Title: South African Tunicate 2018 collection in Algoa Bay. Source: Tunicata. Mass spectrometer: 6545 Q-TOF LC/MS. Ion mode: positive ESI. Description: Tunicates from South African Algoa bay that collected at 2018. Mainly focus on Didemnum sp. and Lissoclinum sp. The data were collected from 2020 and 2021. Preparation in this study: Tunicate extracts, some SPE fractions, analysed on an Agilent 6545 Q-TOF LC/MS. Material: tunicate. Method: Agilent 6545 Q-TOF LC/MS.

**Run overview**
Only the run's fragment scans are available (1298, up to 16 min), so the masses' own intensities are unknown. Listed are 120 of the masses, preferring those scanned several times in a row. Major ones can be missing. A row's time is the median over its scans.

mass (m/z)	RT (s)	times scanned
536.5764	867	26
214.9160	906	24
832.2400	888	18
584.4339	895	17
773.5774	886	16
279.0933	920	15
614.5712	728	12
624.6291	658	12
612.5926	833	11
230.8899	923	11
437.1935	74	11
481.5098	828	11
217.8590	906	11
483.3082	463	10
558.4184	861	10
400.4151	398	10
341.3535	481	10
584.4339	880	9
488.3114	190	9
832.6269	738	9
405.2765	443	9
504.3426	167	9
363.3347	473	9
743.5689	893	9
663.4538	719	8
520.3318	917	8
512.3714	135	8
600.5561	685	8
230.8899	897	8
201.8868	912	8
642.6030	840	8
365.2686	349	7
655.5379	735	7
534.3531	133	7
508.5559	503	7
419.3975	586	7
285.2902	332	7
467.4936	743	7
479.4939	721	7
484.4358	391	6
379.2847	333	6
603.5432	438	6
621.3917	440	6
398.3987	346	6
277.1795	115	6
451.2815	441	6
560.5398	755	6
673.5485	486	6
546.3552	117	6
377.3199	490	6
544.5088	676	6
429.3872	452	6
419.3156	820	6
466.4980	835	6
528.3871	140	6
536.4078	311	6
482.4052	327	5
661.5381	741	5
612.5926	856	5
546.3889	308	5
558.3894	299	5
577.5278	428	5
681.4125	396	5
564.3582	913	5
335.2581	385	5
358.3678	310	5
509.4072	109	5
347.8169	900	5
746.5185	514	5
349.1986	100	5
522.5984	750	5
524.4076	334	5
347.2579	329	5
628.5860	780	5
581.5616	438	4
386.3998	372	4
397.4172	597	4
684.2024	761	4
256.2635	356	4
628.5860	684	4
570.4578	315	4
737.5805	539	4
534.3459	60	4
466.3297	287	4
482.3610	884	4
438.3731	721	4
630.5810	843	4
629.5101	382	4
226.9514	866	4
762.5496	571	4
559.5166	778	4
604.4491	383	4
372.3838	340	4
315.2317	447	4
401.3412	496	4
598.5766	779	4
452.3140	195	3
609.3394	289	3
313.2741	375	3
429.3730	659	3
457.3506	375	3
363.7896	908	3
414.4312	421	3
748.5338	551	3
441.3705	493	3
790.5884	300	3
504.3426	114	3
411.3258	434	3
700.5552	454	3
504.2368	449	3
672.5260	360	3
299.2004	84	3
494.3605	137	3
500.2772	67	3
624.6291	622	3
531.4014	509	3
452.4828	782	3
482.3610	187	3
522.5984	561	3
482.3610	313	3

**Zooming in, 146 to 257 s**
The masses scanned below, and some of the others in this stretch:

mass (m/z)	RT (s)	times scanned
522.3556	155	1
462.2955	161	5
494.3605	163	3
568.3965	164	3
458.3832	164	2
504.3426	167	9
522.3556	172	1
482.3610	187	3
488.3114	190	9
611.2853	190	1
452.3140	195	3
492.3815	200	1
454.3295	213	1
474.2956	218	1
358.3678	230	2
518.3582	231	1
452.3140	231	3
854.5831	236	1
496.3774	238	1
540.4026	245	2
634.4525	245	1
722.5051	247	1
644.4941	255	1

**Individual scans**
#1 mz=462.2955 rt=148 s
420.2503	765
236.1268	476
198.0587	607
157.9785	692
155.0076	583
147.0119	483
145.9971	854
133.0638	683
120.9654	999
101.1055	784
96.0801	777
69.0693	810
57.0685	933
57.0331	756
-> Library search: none. Formula: undetermined. Small ions: 96.0801 C6H10N+, 69.0693 C5H9+, 57.0331 C3H5O+.

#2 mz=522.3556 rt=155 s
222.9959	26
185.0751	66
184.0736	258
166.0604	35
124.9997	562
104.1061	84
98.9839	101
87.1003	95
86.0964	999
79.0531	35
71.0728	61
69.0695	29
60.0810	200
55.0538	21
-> Tentative: LPC 18:1 (C26H53NO7P, [M]+). Double-bond position and branching are not determined. Class: lysophosphatidylcholine.
Annotated peaks: 184.0736 C5H15NO4P+; 124.9997 C2H6O4P+; 104.1061 C5H14NO+; 98.9839 H4O4P+; 86.0964 C5H12N+; 69.0695 C5H9+; 60.0810 C3H10N+; 55.0538 C4H7+

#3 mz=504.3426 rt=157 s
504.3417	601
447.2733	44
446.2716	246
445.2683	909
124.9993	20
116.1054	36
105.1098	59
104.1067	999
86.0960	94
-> Tentatively the lipid LPC O-16:0 (C24H52NO6P, [M+Na]+).
Annotated peaks: 504.3417 C24H52NNaO6P+ (precursor); 445.2683 C21H43NaO6P+ (C3H9N lost); 104.1067 C5H14NO+; 86.0960 C5H12N+

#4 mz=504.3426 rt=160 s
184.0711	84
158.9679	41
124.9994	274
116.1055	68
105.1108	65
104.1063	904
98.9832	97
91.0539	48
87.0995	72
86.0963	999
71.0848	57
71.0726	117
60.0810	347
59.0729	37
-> Ion C24H52NNaO6P+, likely [M+Na]+ of C24H52NO6P; structure open. Likely class: Glycerophospholipids.
Annotated peaks: 104.1063 C5H14NO+; 91.0539 C7H7+; 86.0963 C5H12N+; 71.0848 C5H11+; 60.0810 C3H10N+

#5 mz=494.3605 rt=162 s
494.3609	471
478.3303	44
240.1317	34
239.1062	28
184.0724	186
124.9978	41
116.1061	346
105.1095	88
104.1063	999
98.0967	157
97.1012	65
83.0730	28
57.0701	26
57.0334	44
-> Tentatively the lipid LPC O-17:1 (C25H52NO6P, [M+H]+). A better scan would help confirm this.
Annotated peaks: 494.3609 C25H53NO6P+ (precursor); 478.3303 C24H49NO6P+ (CH4 lost); 184.0724 C5H15NO4P+; 116.1061 C6H14NO+; 104.1063 C5H14NO+; 98.0967 C6H12N+; 97.1012 C7H13+; 57.0334 C3H5O+

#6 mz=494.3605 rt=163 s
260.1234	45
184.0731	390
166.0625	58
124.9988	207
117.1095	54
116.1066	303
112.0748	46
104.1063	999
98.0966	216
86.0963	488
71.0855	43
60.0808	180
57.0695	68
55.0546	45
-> Likely the lipid LPC O-17:1 (C25H52NO6P, [M+H]+).
Annotated peaks: 184.0731 C5H15NO4P+; 166.0625 C5H13NO3P+; 124.9988 C2H6O4P+; 116.1066 C6H14NO+; 112.0748 C6H10NO+; 104.1063 C5H14NO+; 98.0966 C6H12N+; 86.0963 C5H12N+; 71.0855 C5H11+; 60.0808 C3H10N+; 57.0695 C4H9+; 55.0546 C4H7+

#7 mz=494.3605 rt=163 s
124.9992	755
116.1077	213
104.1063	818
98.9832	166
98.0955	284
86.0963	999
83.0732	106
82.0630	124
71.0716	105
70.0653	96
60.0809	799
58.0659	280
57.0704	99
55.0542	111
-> Likely the lipid LPC O-17:1 (C25H52NO6P, [M+H]+). A better scan would help confirm this.
Annotated peaks: 124.9992 C2H6O4P+; 116.1077 C6H14NO+; 104.1063 C5H14NO+; 98.9832 H4O4P+; 98.0955 C6H12N+; 86.0963 C5H12N+; 70.0653 C4H8N+; 60.0809 C3H10N+; 58.0659 C3H8N+; 57.0704 C4H9+; 55.0542 C4H7+

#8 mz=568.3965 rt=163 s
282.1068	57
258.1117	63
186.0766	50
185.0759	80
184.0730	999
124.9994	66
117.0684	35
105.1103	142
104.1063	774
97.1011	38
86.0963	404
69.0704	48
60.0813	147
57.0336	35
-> Tentatively the lipid LPC 20:0;O (C28H58NO8P, [M+H]+).
Annotated peaks: 184.0730 C5H15NO4P+; 124.9994 C2H6O4P+; 104.1063 C5H14NO+; 86.0963 C5H12N+; 69.0704 C5H9+; 60.0813 C3H10N+

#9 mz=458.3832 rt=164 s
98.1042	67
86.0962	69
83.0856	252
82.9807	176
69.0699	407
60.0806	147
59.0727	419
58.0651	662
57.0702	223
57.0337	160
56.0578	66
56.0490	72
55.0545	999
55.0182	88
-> Tentatively the lipid CAR 19:0;O (C26H51NO5, [M+H]+).
Annotated peaks: 86.0962 C5H12N+; 83.0856 C6H11+; 69.0699 C5H9+; 60.0806 C3H10N+; 58.0651 C3H8N+; 57.0702 C4H9+; 57.0337 C3H5O+; 56.0490 C3H6N+; 55.0545 C4H7+; 55.0182 C3H3O+

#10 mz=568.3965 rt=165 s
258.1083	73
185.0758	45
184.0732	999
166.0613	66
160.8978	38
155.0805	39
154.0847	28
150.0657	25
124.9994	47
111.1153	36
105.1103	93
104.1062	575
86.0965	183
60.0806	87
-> Tentatively the lipid LPC 20:0;O (C28H58NO8P, [M+H]+).
Annotated peaks: 184.0732 C5H15NO4P+; 124.9994 C2H6O4P+; 104.1062 C5H14NO+; 86.0965 C5H12N+; 60.0806 C3H10N+

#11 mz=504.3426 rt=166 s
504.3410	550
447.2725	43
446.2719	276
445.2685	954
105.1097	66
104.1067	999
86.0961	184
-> Tentatively the lipid LPC O-16:0 (C24H52NO6P, [M+Na]+).
Annotated peaks: 504.3410 C24H52NNaO6P+ (precursor); 445.2685 C21H43NaO6P+ (C3H9N lost); 104.1067 C5H14NO+; 86.0961 C5H12N+

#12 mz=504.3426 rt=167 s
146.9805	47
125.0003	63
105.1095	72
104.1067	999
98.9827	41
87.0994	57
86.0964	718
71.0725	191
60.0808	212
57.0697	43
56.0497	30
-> Likely the lipid LPC O-16:0 (C24H52NO6P, [M+Na]+).
Annotated peaks: 104.1067 C5H14NO+; 86.0964 C5H12N+; 60.0808 C3H10N+; 57.0697 C4H9+

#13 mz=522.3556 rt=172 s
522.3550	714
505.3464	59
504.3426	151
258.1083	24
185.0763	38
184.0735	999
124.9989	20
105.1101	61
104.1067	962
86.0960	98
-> Lipid: LPC 18:1 (C26H52NO7P, [M+H]+).
Annotated peaks: 522.3550 C26H53NO7P+ (precursor); 504.3426 C26H51NO6P+ (H2O lost); 184.0735 C5H15NO4P+; 104.1067 C5H14NO+; 86.0960 C5H12N+

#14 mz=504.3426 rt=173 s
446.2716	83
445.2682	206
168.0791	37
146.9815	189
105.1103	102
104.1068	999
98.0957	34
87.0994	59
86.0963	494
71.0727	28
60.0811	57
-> Composition C24H52NNaO6P+; not identified further. Likely class: Glycerophospholipids.
Annotated peaks: 445.2682 C21H43NaO6P+ (C3H9N lost); 146.9815 C2H5NaO4P+; 104.1068 C5H14NO+; 86.0963 C5H12N+; 60.0811 C3H10N+

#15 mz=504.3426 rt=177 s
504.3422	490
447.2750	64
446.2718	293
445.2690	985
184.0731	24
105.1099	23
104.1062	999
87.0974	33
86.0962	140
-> Tentatively the lipid LPC O-16:0 (C24H52NO6P, [M+Na]+).
Annotated peaks: 504.3422 C24H52NNaO6P+ (precursor); 445.2690 C21H43NaO6P+ (C3H9N lost); 104.1062 C5H14NO+; 86.0962 C5H12N+

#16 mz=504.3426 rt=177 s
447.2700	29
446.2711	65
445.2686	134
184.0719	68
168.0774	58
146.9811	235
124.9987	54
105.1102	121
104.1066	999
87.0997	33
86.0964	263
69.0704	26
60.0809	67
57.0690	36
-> Tentatively the lipid LPC O-16:0 (C24H52NO6P, [M+Na]+).
Annotated peaks: 445.2686 C21H43NaO6P+ (C3H9N lost); 146.9811 C2H5NaO4P+; 104.1066 C5H14NO+; 86.0964 C5H12N+; 60.0809 C3H10N+

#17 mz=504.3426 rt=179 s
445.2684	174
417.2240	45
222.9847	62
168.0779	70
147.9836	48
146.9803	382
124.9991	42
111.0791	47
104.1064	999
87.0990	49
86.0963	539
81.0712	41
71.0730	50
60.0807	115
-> Likely the lipid LPC O-16:0 (C24H52NO6P, [M+Na]+).
Annotated peaks: 445.2684 C21H43NaO6P+ (C3H9N lost); 104.1064 C5H14NO+; 86.0963 C5H12N+; 60.0807 C3H10N+

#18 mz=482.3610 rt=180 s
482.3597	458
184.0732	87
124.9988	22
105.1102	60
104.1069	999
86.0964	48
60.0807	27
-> [M+H]+ of LPC O-16:0, C24H52NO6P; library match, given at the level the spectrum supports. (ether lysophosphatidylcholine).
Annotated peaks: 482.3597 C24H53NO6P+ (precursor); 184.0732 C5H15NO4P+; 124.9988 C2H6O4P+; 104.1069 C5H14NO+; 86.0964 C5H12N+; 60.0807 C3H10N+

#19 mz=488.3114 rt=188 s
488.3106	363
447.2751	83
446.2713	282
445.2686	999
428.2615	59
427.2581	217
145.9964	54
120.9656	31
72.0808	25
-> Tentatively the lipid LPE O-18:1 (C23H48NO6P, [M+Na]+). A better scan would help confirm this.
Annotated peaks: 488.3106 C23H48NNaO6P+ (precursor); 445.2686 C21H43NaO6P+ (C2H5N lost); 427.2581 C21H41NaO5P+ (C2H7NO lost)

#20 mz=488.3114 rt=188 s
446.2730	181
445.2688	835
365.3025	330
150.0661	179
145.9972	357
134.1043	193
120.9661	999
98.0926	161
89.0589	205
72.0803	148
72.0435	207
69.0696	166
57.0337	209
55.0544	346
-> Ion formula probably C23H48NNaO6P+.
Annotated peaks: 445.2688 C21H43NaO6P+ (C2H5N lost); 365.3025 C21H42NaO3+ (C2H6NO3P lost); 145.9972 C2H6NNaO3P+; 72.0803 C4H10N+; 72.0435 C3H6NO+; 69.0696 C5H9+; 57.0337 C3H5O+; 55.0544 C4H7+

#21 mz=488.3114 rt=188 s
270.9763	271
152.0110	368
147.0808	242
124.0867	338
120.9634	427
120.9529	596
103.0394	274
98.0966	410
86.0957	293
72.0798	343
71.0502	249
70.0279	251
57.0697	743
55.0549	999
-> Ion C27H42N3O5+, likely [M+H]+ of C27H41N3O5; structure open.
Annotated peaks: 152.0110 C7H4O4+•; 147.0808 C10H11O+; 124.0867 C6H10N3+; 103.0394 C4H7O3+; 98.0966 C6H12N+; 86.0957 C5H12N+; 72.0798 C4H10N+; 70.0279 C3H4NO+; 57.0697 C4H9+; 55.0549 C4H7+
Candidates for C27H41N3O5 [M+H]+, with the chance of each: COC1CN(C)C(=O)c2cc(NC(=O)C3CCOCC3)ccc2OCC(C)N(CC2CC2)CC1C (0.48); none of these (0.52)

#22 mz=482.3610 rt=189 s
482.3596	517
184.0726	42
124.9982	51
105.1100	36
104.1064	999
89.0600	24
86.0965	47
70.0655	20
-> Likely the lipid LPC O-16:0 (C24H52NO6P, [M+H]+).
Annotated peaks: 482.3596 C24H53NO6P+ (precursor); 184.0726 C5H15NO4P+; 104.1064 C5H14NO+; 86.0965 C5H12N+

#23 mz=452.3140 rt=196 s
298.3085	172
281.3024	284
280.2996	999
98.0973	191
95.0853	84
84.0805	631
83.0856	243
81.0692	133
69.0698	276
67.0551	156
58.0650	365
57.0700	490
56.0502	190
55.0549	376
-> Lipid LPE O-17:1 (C22H46NO6P, [M+H]+); chains and positions are not fixed.
Annotated peaks: 280.2996 C19H38N+ (C3H9O6P lost); 98.0973 C6H12N+; 95.0853 C7H11+; 84.0805 C5H10N+; 83.0856 C6H11+; 81.0692 C6H9+; 69.0698 C5H9+; 67.0551 C5H7+; 58.0650 C3H8N+; 57.0700 C4H9+; 56.0502 C3H6N+; 55.0549 C4H7+

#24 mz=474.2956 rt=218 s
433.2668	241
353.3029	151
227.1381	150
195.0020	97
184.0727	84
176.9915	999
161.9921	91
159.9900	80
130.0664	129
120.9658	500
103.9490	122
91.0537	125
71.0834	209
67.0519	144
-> Ion formula probably C22H46NNaO6P+.
Annotated peaks: 433.2668 C20H43NaO6P+ (C2H3N lost); 353.3029 C20H42NaO3+ (C2H4NO3P lost); 195.0020 C3H9NaO6P+; 176.9915 C3H7NaO5P+; 161.9921 C2H6NNaO4P+; 91.0537 C7H7+

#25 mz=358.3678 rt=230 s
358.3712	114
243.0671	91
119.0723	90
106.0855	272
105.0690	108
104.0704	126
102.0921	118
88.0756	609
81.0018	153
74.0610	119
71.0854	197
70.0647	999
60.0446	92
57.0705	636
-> Composition C22H48NO2+; not identified further.
Annotated peaks: 358.3712 C22H48NO2+ (precursor); 71.0854 C5H11+; 57.0705 C4H9+

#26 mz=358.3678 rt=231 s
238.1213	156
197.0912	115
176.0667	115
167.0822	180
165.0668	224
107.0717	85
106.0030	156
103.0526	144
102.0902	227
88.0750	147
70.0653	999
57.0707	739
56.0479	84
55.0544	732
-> Composition C22H48NO2+; not identified further.
Annotated peaks: 88.0750 C4H10NO+; 70.0653 C4H8N+; 57.0707 C4H9+; 55.0544 C4H7+
Candidates, with the chance of each: Stearyldiethanolamine, CCCCCCCCCCCCCCCCCCN(CCO)CCO as [M+H]+ (0.14); Butyl stearate, CCCCCCCCCCCCCCCCCC(=O)OCCCC as [M+NH4]+ (0.04); none of these (0.82)

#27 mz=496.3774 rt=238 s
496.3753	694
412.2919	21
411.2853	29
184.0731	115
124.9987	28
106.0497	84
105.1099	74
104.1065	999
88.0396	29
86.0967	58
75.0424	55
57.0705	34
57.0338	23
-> Likely the lipid LPC O-17:0 (C25H54NO6P, [M+H]+).
Annotated peaks: 496.3753 C25H55NO6P+ (precursor); 184.0731 C5H15NO4P+; 106.0497 C3H8NO3+; 104.1065 C5H14NO+; 86.0967 C5H12N+

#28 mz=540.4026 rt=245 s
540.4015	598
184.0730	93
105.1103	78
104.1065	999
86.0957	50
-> Composition C27H59NO7P+; not identified further. Likely class: Glycerophospholipids.
Annotated peaks: 540.4015 C27H59NO7P+ (precursor); 184.0730 C5H15NO4P+; 104.1065 C5H14NO+; 86.0957 C5H12N+

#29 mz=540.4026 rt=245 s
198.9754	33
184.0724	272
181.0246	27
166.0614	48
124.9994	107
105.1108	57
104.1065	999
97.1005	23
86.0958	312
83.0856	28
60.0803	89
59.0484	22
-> Composition C27H59NO7P+; not identified further. Likely class: Glycerophospholipids.
Annotated peaks: 184.0724 C5H15NO4P+; 124.9994 C2H6O4P+; 104.1065 C5H14NO+; 86.0958 C5H12N+; 60.0803 C3H10N+

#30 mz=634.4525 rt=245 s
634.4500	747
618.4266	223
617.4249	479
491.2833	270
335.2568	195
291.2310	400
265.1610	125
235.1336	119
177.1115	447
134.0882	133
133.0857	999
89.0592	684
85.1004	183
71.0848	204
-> Level 3: C33H60O10 | [M+NH4]+ | Nonoxynol-9 or isomer | CCCCCCCCCc1ccc(OCCOCCOCCOCCOCCOCCOCCOCCOCCO)cc1. Belongs to Benzenoids / Phenol ethers.
Annotated peaks: 634.4500 C33H64NO10+ (precursor); 617.4249 C33H61O10+ (NH3 lost); 491.2833 C24H43O10+ (C9H21N lost); 335.2568 C21H35O3+; 291.2310 C19H31O2+; 177.1115 C8H17O4+; 133.0857 C6H13O3+; 89.0592 C4H9O2+; 85.1004 C6H13+; 71.0848 C5H11+

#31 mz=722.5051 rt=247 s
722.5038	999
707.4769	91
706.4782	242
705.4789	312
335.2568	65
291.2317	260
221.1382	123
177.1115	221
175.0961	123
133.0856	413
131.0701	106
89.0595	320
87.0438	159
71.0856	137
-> Tentatively CCCCCCCCCc1ccc(OCCOCCOCCOCCOCCOCCOCCOCCOCCOCCOCCO)cc1 or a related isomer (C37H68O12, [M+NH4]+).
Annotated peaks: 722.5038 C37H72NO12+ (precursor); 705.4789 C37H69O12+ (NH3 lost); 335.2568 C21H35O3+; 291.2317 C19H31O2+; 221.1382 C10H21O5+; 177.1115 C8H17O4+; 175.0961 C8H15O4+; 133.0856 C6H13O3+; 131.0701 C6H11O3+; 89.0595 C4H9O2+; 87.0438 C4H7O2+; 71.0856 C5H11+
Candidates for C37H68O12 [M+NH4]+, with the chance of each: CCCCCCCCCc1ccc(OCCOCCOCCOCCOCCOCCOCCOCCOCCOCCOCCO)cc1 (0.26); CCCCCCC(C)(C)c1ccc(OCCOCCOCCOCCOCCOCCOCCOCCOCCOCCOCCO)cc1 (0.14); CCC(C)CCC(CC)c1ccc(OCCOCCOCCOCCOCCOCCOCCOCCOCCOCCOCCO)cc1 (0.03); none of these (0.57)

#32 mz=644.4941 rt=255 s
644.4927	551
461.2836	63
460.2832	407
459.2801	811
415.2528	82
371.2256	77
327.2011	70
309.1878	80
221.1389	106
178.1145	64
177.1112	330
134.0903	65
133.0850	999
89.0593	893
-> Ion C32H70NO11+, likely [M+NH4]+ of C32H66O11; structure open. Likely class: Organooxygen compounds.
Annotated peaks: 644.4927 C32H70NO11+ (precursor); 459.2801 C20H43O11+ (C12H27N lost); 415.2528 C18H39O10+; 371.2256 C16H35O9+; 327.2011 C14H31O8+; 221.1389 C10H21O5+; 177.1112 C8H17O4+; 133.0850 C6H13O3+; 89.0593 C4H9O2+
Candidates for C32H66O11 [M+NH4]+, with the chance of each: CCCCCCCCCCCCOCCOCCOCCOCCOCCOCCOCCOCCOCCOCCO (0.20); CC(C)CC(C)CC(CC(C)C)OCCOCCOCCOCCOCCOCCOCCOCCOCCOCCO (0.06); CCCCCCCCCCC(C)OCCOCCOCCOCCOCCOCCOCCOCCOCCOCCO (in silico) (0.04); none of these (0.70)

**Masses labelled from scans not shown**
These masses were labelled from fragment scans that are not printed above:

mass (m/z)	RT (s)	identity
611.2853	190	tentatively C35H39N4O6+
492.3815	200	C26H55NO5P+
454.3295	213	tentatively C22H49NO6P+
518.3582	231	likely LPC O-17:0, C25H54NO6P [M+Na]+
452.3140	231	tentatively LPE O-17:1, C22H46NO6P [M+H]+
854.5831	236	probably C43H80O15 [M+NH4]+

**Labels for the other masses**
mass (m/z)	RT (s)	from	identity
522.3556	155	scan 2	tentatively LPC 18:1 or an isomer, C26H53NO7P [M]+
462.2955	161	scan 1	unassigned
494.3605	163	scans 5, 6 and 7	likely LPC O-17:1, C25H52NO6P [M+H]+
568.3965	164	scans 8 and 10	tentatively LPC 20:0;O, C28H58NO8P [M+H]+
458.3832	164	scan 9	tentatively CAR 19:0;O, C26H51NO5 [M+H]+
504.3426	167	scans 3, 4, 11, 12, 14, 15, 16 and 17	likely LPC O-16:0, C24H52NO6P [M+Na]+
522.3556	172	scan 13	LPC 18:1, C26H52NO7P [M+H]+
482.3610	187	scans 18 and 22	putatively LPC O-16:0, C24H52NO6P [M+H]+
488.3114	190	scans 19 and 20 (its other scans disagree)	tentatively LPE O-18:1, C23H48NO6P [M+Na]+
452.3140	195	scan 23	LPE O-17:1, C22H46NO6P [M+H]+
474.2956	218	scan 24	tentatively C22H46NNaO6P+
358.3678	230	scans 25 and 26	C22H48NO2+
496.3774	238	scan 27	likely LPC O-17:0, C25H54NO6P [M+H]+
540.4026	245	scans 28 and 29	C27H59NO7P+
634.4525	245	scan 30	tentatively Nonoxynol-9 or an isomer, C33H60O10 [M+NH4]+, usually a lab contaminant
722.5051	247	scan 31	tentatively CCCCCCCCCc1ccc(OCCOCCOCCOCCOCCOCCOCCOCCOCCOCCOCCO)cc1 or an isomer, C37H68O12 [M+NH4]+, usually a lab contaminant
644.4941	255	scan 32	probably C32H66O11 [M+NH4]+